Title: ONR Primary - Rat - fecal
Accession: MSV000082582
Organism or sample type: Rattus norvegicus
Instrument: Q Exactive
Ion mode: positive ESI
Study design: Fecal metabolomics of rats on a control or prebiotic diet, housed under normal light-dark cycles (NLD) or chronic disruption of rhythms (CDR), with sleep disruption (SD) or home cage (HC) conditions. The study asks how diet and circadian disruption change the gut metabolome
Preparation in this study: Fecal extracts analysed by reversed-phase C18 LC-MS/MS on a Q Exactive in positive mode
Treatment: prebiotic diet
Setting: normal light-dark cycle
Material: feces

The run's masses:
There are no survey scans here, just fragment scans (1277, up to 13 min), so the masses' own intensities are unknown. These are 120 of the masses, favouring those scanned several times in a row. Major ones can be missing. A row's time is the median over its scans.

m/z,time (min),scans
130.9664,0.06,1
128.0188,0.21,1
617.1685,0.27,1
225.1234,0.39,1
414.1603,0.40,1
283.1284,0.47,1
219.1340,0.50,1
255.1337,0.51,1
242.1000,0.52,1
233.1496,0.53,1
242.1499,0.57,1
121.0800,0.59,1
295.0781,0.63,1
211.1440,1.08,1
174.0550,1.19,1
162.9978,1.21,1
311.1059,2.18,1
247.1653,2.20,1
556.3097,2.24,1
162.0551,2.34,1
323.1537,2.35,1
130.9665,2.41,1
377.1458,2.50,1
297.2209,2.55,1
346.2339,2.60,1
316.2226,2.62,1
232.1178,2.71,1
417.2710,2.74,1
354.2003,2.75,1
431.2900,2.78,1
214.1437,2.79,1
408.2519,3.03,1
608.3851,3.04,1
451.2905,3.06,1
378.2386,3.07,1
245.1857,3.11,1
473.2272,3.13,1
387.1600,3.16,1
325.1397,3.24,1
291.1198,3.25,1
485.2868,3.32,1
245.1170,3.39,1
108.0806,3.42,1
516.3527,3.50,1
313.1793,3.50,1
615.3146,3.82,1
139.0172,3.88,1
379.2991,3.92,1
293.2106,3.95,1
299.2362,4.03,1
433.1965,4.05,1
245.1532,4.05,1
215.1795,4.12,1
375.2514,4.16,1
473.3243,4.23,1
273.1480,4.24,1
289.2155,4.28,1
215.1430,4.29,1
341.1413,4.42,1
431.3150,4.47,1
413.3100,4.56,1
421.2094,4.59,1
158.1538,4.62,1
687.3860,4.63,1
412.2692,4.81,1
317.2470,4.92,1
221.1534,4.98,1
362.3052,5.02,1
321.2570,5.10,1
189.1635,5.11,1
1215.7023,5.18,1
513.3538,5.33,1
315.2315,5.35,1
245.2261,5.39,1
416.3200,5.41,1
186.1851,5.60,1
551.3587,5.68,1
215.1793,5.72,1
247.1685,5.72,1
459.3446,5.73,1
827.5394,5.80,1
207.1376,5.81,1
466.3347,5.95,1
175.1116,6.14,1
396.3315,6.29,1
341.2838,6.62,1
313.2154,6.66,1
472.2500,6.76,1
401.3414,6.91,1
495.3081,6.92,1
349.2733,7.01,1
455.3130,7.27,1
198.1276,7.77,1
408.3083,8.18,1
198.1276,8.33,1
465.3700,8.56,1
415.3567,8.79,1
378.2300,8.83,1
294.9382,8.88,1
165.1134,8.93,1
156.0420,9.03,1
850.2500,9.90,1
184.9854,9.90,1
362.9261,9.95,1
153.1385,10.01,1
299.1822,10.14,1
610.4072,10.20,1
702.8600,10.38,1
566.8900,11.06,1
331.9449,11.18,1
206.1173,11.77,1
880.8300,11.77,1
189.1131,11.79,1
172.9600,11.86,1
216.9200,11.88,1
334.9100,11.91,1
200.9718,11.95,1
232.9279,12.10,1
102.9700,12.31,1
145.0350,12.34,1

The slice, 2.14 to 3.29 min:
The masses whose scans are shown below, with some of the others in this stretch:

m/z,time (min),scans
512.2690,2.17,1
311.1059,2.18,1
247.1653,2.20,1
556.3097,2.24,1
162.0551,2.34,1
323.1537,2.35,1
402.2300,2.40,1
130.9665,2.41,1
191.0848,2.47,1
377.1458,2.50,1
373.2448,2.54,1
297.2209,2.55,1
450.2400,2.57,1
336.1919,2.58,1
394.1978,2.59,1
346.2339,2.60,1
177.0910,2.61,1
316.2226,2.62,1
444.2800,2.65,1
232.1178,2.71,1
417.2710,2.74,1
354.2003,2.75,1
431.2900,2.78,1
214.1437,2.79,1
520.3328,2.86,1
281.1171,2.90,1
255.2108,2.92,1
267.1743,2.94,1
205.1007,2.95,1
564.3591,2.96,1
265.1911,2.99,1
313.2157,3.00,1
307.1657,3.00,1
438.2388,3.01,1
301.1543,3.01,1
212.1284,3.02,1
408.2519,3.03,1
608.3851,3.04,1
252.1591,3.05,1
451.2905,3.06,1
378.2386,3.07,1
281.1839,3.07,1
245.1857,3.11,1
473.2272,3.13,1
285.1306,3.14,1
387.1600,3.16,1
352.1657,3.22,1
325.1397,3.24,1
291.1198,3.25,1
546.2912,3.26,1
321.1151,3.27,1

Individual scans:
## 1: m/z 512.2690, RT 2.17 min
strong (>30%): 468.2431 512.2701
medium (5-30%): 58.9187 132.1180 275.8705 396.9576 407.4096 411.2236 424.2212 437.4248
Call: C21H39N5NaO8+; most likely C21H39N5O8 as [M+Na]+. No structure assigned. Another ion of the same compound would help confirm this. Estimated probability 0.78.
Peak assignments:
468.2431: C19H35N5NaO7+ (loss of C2H4O)
512.2701: C21H39N5NaO8+ (precursor)

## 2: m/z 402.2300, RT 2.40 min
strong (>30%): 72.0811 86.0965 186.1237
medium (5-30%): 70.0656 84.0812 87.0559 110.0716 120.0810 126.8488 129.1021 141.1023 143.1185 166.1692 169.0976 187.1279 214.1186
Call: By mass alone: 169.0976 C8H13N2O2+, 143.1185 C7H15N2O+, 141.1023 C7H13N2O+, 120.0810 C8H10N+, 87.0559 C3H7N2O+, 86.0965 C5H12N+, 84.0812 C5H10N+, 72.0811 C4H10N+, 70.0656 C4H8N+. Possible markers: 86.0965 (leucine or isoleucine immonium).

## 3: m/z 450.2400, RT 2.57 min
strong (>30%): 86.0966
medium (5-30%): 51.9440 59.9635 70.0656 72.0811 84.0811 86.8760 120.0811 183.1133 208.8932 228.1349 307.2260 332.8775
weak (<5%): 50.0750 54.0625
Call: By mass alone: 120.0811 C8H10N+, 86.0966 C5H12N+, 84.0811 C5H10N+, 72.0811 C4H10N+, 70.0656 C4H8N+. Possible markers: 86.0966 (leucine or isoleucine immonium).

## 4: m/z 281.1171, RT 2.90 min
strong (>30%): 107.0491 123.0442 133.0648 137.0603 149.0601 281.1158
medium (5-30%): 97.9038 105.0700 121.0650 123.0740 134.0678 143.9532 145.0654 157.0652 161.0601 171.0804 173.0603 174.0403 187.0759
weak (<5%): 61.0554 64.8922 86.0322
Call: Ion formula C18H17O3+; adduct and structure open. Estimated probability 1.00.
Peak assignments:
105.0700: C8H9+
107.0491: C7H7O+
121.0650: C8H9O+
123.0442: C7H7O2+
133.0648: C9H9O+
137.0603: C8H9O2+
145.0654: C10H9O+
149.0601: C9H9O2+
157.0652: C11H9O+
161.0601: C10H9O2+
171.0804: C12H11O+
173.0603: C11H9O2+
187.0759: C12H11O2+ (loss of C6H6O)
281.1158: C18H17O3+ (precursor)

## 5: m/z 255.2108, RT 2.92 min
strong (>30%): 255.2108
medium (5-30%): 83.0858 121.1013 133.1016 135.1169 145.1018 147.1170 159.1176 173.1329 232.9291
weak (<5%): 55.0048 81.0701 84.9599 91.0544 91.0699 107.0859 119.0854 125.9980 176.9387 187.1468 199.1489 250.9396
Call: Ion formula C19H27+; adduct and structure open. Estimated probability 1.00.
Possible structures for C19H30O2 [M+H-2H2O]+ (probability):
CC12C=CCC1C1C(O)CC3CC(O)CCC3(C)C1CC2: 0.07
CC12C=CC3C(CCC4CC(O)CCC43C)C1CCC2O: 0.05
Cetadiol, CC12CCC3C(CC=C4CC(O)CCC43C)C1CC(O)C2: 0.03
other: 0.85
Peak assignments:
81.0701: C6H9+
83.0858: C6H11+
91.0544: C7H7+
107.0859: C8H11+
119.0854: C9H11+
121.1013: C9H13+
133.1016: C10H13+
135.1169: C10H15+
145.1018: C11H13+
147.1170: C11H15+
159.1176: C12H15+ (loss of C7H12)
173.1329: C13H17+ (loss of C6H10)
199.1489: C15H19+ (loss of C4H8)
255.2108: C19H27+ (precursor)

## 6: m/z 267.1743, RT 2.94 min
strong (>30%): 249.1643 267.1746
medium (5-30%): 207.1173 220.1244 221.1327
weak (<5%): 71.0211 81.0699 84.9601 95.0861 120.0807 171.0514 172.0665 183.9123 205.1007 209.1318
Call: Ion formula C19H23O+; adduct and structure open. Estimated probability 0.99.
Peak assignments:
81.0699: C6H9+
95.0861: C7H11+
205.1007: C16H13+
207.1173: C16H15+ (loss of C3H8O)
209.1318: C16H17+ (loss of C3H6O)
220.1244: C17H16+•
221.1327: C17H17+ (loss of C2H6O)
249.1643: C19H21+ (loss of H2O)
267.1746: C19H23O+ (precursor)

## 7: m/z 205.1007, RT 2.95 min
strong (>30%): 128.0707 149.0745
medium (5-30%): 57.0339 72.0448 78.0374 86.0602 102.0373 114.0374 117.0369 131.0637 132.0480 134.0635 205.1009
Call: C8H17N2O2S+; most likely C8H16N2O2S as [M+H]+. No structure assigned. Estimated probability 0.94. Class: Carboxylic acids and derivatives.
Possible structures for C8H16N2O2S [M+H]+ (probability):
CCC(=O)NCCC(=O)NCCS (in silico): 0.10
other: 0.90
Peak assignments:
57.0339: C3H5O+
72.0448: C3H6NO+
78.0374: C2H8NS+
86.0602: C4H8NO+
102.0373: C4H8NS+
114.0374: C5H8NS+ (loss of C3H9NO2)
117.0369: C5H9OS+ (loss of C3H8N2O)
128.0707: C6H10NO2+ (loss of C2H7NS)
131.0637: C5H11N2S+ (loss of C3H6O2)
132.0480: C5H10NOS+ (loss of C3H7NO)
134.0635: C5H12NOS+ (loss of C3H5NO)
149.0745: C5H13N2OS+ (loss of C3H4O)
205.1009: C8H17N2O2S+ (precursor)

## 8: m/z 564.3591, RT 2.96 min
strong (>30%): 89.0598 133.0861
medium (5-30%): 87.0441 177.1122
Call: Formula C24H50O13, ion [M+NH4]+. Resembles dodecaethylene glycol (C(COCCOCCOCCOCCOCCOCCOCCOCCOCCO)OCCOCCO) but not peak for peak; possibly an isomer.
Peak assignments:
87.0441: C4H7O2+
89.0598: C4H9O2+
133.0861: C6H13O3+
177.1122: C8H17O4+

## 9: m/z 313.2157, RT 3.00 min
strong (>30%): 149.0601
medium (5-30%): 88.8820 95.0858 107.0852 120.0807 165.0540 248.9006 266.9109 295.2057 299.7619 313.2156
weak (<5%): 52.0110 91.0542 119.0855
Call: Ion formula C21H29O2+; adduct and structure open. Estimated probability 0.91.
Possible structures for C21H28O2 [M+H]+ (probability):
CCCCCc1cc(O)c2c(c1)OC(C)(C1CC=C(C)C1)C=C2: 0.08
C=CCCCc1cc(O)c2c(c1)OC(C)(C)C1CC=C(C)CC21: 0.07
CCCCCc1cc(O)c2c(c1)OC1(C)CCC3=C1C2C3(C)C: 0.05
C=C1C(C)CCC2=C(CCCC2(C)C)C1c1cc(O)ccc1O: 0.05
other: 0.75
Peak assignments:
91.0542: C7H7+
95.0858: C7H11+
107.0852: C8H11+
119.0855: C9H11+
149.0601: C9H9O2+
295.2057: C21H27O+ (loss of H2O)
313.2156: C21H29O2+ (precursor)

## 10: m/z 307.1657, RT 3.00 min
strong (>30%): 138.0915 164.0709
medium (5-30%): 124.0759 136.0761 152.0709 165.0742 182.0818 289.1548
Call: Ion formula C16H23N2O4+; adduct and structure open. Estimated probability 0.99.
Peak assignments:
124.0759: C7H10NO+
136.0761: C8H10NO+
138.0915: C8H12NO+
152.0709: C8H10NO2+
164.0709: C9H10NO2+
182.0818: C9H12NO3+
289.1548: C16H21N2O3+ (loss of H2O)

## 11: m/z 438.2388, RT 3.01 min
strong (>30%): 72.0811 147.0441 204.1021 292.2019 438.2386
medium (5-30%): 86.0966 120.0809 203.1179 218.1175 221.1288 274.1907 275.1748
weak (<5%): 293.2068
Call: C25H31N3O4, [M+H]+: Dicoumaroyl Spermidine or an isomer (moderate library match). O=C(C=Cc1ccc(O)cc1)NCCCCNCCCNC(=O)C=Cc1ccc(O)cc1.
Peak assignments:
72.0811: C4H10N+
147.0441: C9H7O2+
203.1179: C12H15N2O+
204.1021: C12H14NO2+
221.1288: C12H17N2O2+
274.1907: C16H24N3O+
275.1748: C16H23N2O2+
292.2019: C16H26N3O2+
438.2386: C25H32N3O4+ (precursor)

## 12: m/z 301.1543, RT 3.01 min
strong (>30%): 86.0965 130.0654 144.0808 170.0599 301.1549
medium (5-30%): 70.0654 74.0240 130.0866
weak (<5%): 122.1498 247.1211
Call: Ion formula C17H21N2O3+; adduct and structure open. Estimated probability 0.99.
Peak assignments:
70.0654: C4H8N+
74.0240: C2H4NO2+
86.0965: C5H12N+
130.0654: C9H8N+
130.0866: C6H12NO2+
144.0808: C10H10N+
170.0599: C11H8NO+
301.1549: C17H21N2O3+ (precursor)

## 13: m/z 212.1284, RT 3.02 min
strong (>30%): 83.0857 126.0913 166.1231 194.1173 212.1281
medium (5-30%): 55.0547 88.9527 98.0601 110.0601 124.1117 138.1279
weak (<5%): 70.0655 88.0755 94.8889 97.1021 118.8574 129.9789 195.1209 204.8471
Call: Ion formula C11H18NO3+; adduct and structure open. Estimated probability 0.99.
Peak assignments:
55.0547: C4H7+
70.0655: C4H8N+
83.0857: C6H11+
88.0755: C4H10NO+
97.1021: C7H13+
98.0601: C5H8NO+
110.0601: C6H8NO+
124.1117: C8H14N+ (loss of C3H4O3)
126.0913: C7H12NO+ (loss of C4H6O2)
138.1279: C9H16N+ (loss of C2H2O3)
166.1231: C10H16NO+ (loss of CH2O2)
194.1173: C11H16NO2+ (loss of H2O)
212.1281: C11H18NO3+ (precursor)

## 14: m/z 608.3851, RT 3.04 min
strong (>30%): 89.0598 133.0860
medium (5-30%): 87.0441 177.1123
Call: [M+NH4]+ of C26H54O14. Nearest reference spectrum HO-PEG13-OH, OCCOCCOCCOCCOCCOCCOCCOCCOCCOCCOCCOCCOCCO; the fit is partial, so an isomer is as likely.
Peak assignments:
87.0441: C4H7O2+
89.0598: C4H9O2+
133.0860: C6H13O3+
177.1123: C8H17O4+

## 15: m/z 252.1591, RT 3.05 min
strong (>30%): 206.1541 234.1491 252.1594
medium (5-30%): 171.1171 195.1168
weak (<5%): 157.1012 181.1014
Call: C14H22NO3+; most likely C14H21NO3 as [M+H]+. No structure assigned. Estimated probability 0.91.
Possible structures for C14H21NO3 [M+H]+ (probability):
CC(C)CC(NCCc1ccc(O)cc1)C(=O)O: 0.10
8-(5-hydroxy-6-methyl-2-pyridinyl)octanoic acid, Cc1nc(CCCCCCCC(=O)O)ccc1O: 0.06
2-[(2-hydroxy-2-phenylethyl)amino]-4-methylpentanoic acid, CC(C)CC(NCC(O)c1ccccc1)C(=O)O: 0.05
other: 0.79
Peak assignments:
157.1012: C12H13+
171.1171: C13H15+
181.1014: C14H13+
206.1541: C13H20NO+ (loss of CH2O2)
234.1491: C14H20NO2+ (loss of H2O)
252.1594: C14H22NO3+ (precursor)

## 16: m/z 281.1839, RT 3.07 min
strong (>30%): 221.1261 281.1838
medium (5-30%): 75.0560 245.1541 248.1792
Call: Tentatively Leu-leu-ome, COC(=O)C(CC(C)C)NC(=O)C(N)CC(C)C or a related isomer (C13H26N2O3, [M+Na]+). Another ion of the same compound would help confirm this. Estimated probability 0.70.
Peak assignments:
75.0560: C2H7N2O+
221.1261: C10H18N2NaO2+ (loss of C3H8O)
281.1838: C13H26N2NaO3+ (precursor)

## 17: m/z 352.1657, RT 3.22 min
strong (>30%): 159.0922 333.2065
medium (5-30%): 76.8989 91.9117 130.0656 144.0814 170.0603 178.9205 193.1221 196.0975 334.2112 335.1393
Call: Mass differences fit NH3 to 335.1393. By mass alone: 159.0922 C10H11N2+, 144.0814 C10H10N+, 130.0656 C9H8N+. Possible markers: 159.0922 (tryptophan immonium), 130.0656 (indole methylene).

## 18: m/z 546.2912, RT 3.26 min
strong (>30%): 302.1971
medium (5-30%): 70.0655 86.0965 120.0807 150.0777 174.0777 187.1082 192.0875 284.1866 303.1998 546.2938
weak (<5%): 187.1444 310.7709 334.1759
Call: Candidate ion formulas, none certain: C27H40N5O7+ 0.09. By mass alone: 174.0777 C8H8N5+, 150.0777 C6H8N5+, 120.0807 C8H10N+, 86.0965 C5H12N+, 70.0655 C4H8N+. Possible markers: 70.0655 (proline immonium).

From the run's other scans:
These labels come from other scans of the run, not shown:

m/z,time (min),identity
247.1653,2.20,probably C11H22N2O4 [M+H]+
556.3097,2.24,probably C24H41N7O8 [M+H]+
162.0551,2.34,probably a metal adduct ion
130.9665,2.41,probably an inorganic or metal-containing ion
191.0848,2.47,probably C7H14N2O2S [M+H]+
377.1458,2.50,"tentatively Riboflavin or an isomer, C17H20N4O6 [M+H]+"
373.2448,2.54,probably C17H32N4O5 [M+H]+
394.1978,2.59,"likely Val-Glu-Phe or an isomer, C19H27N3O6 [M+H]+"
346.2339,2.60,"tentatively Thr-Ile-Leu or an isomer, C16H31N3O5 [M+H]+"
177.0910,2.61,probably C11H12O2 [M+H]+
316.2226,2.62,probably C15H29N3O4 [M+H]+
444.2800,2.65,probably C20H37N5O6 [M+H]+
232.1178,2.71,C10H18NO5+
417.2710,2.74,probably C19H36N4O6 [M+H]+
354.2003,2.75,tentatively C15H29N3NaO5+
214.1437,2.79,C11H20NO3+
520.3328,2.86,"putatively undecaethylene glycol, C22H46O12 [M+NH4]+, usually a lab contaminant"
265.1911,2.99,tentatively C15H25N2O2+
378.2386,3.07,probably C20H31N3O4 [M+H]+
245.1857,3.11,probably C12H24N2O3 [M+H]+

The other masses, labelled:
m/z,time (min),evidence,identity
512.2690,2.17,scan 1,probably C21H39N5O8 [M+Na]+
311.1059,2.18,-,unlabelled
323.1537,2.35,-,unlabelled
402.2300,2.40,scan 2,unlabelled
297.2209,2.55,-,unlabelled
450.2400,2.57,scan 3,unlabelled
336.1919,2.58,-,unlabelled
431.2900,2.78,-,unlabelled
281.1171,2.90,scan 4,C18H17O3+
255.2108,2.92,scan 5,C19H27+
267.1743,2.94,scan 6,C19H23O+
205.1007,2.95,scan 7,probably C8H16N2O2S [M+H]+
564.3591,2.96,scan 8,"tentatively dodecaethylene glycol or an isomer, C24H50O13 [M+NH4]+, usually a lab contaminant"
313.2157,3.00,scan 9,C21H29O2+
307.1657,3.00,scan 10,C16H23N2O4+
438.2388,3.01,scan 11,"tentatively Dicoumaroyl Spermidine or an isomer, C25H31N3O4 [M+H]+"
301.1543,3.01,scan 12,C17H21N2O3+
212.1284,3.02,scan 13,C11H18NO3+
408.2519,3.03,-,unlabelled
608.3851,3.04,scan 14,"tentatively HO-PEG13-OH or an isomer, C26H54O14 [M+NH4]+, usually a lab contaminant"
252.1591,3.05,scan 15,probably C14H21NO3 [M+H]+
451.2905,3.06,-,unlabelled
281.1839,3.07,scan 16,"tentatively Leu-leu-ome or an isomer, C13H26N2O3 [M+Na]+"
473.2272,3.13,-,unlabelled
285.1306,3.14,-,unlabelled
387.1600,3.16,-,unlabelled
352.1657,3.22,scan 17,unlabelled
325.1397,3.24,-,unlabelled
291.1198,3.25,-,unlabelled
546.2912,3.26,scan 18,unlabelled
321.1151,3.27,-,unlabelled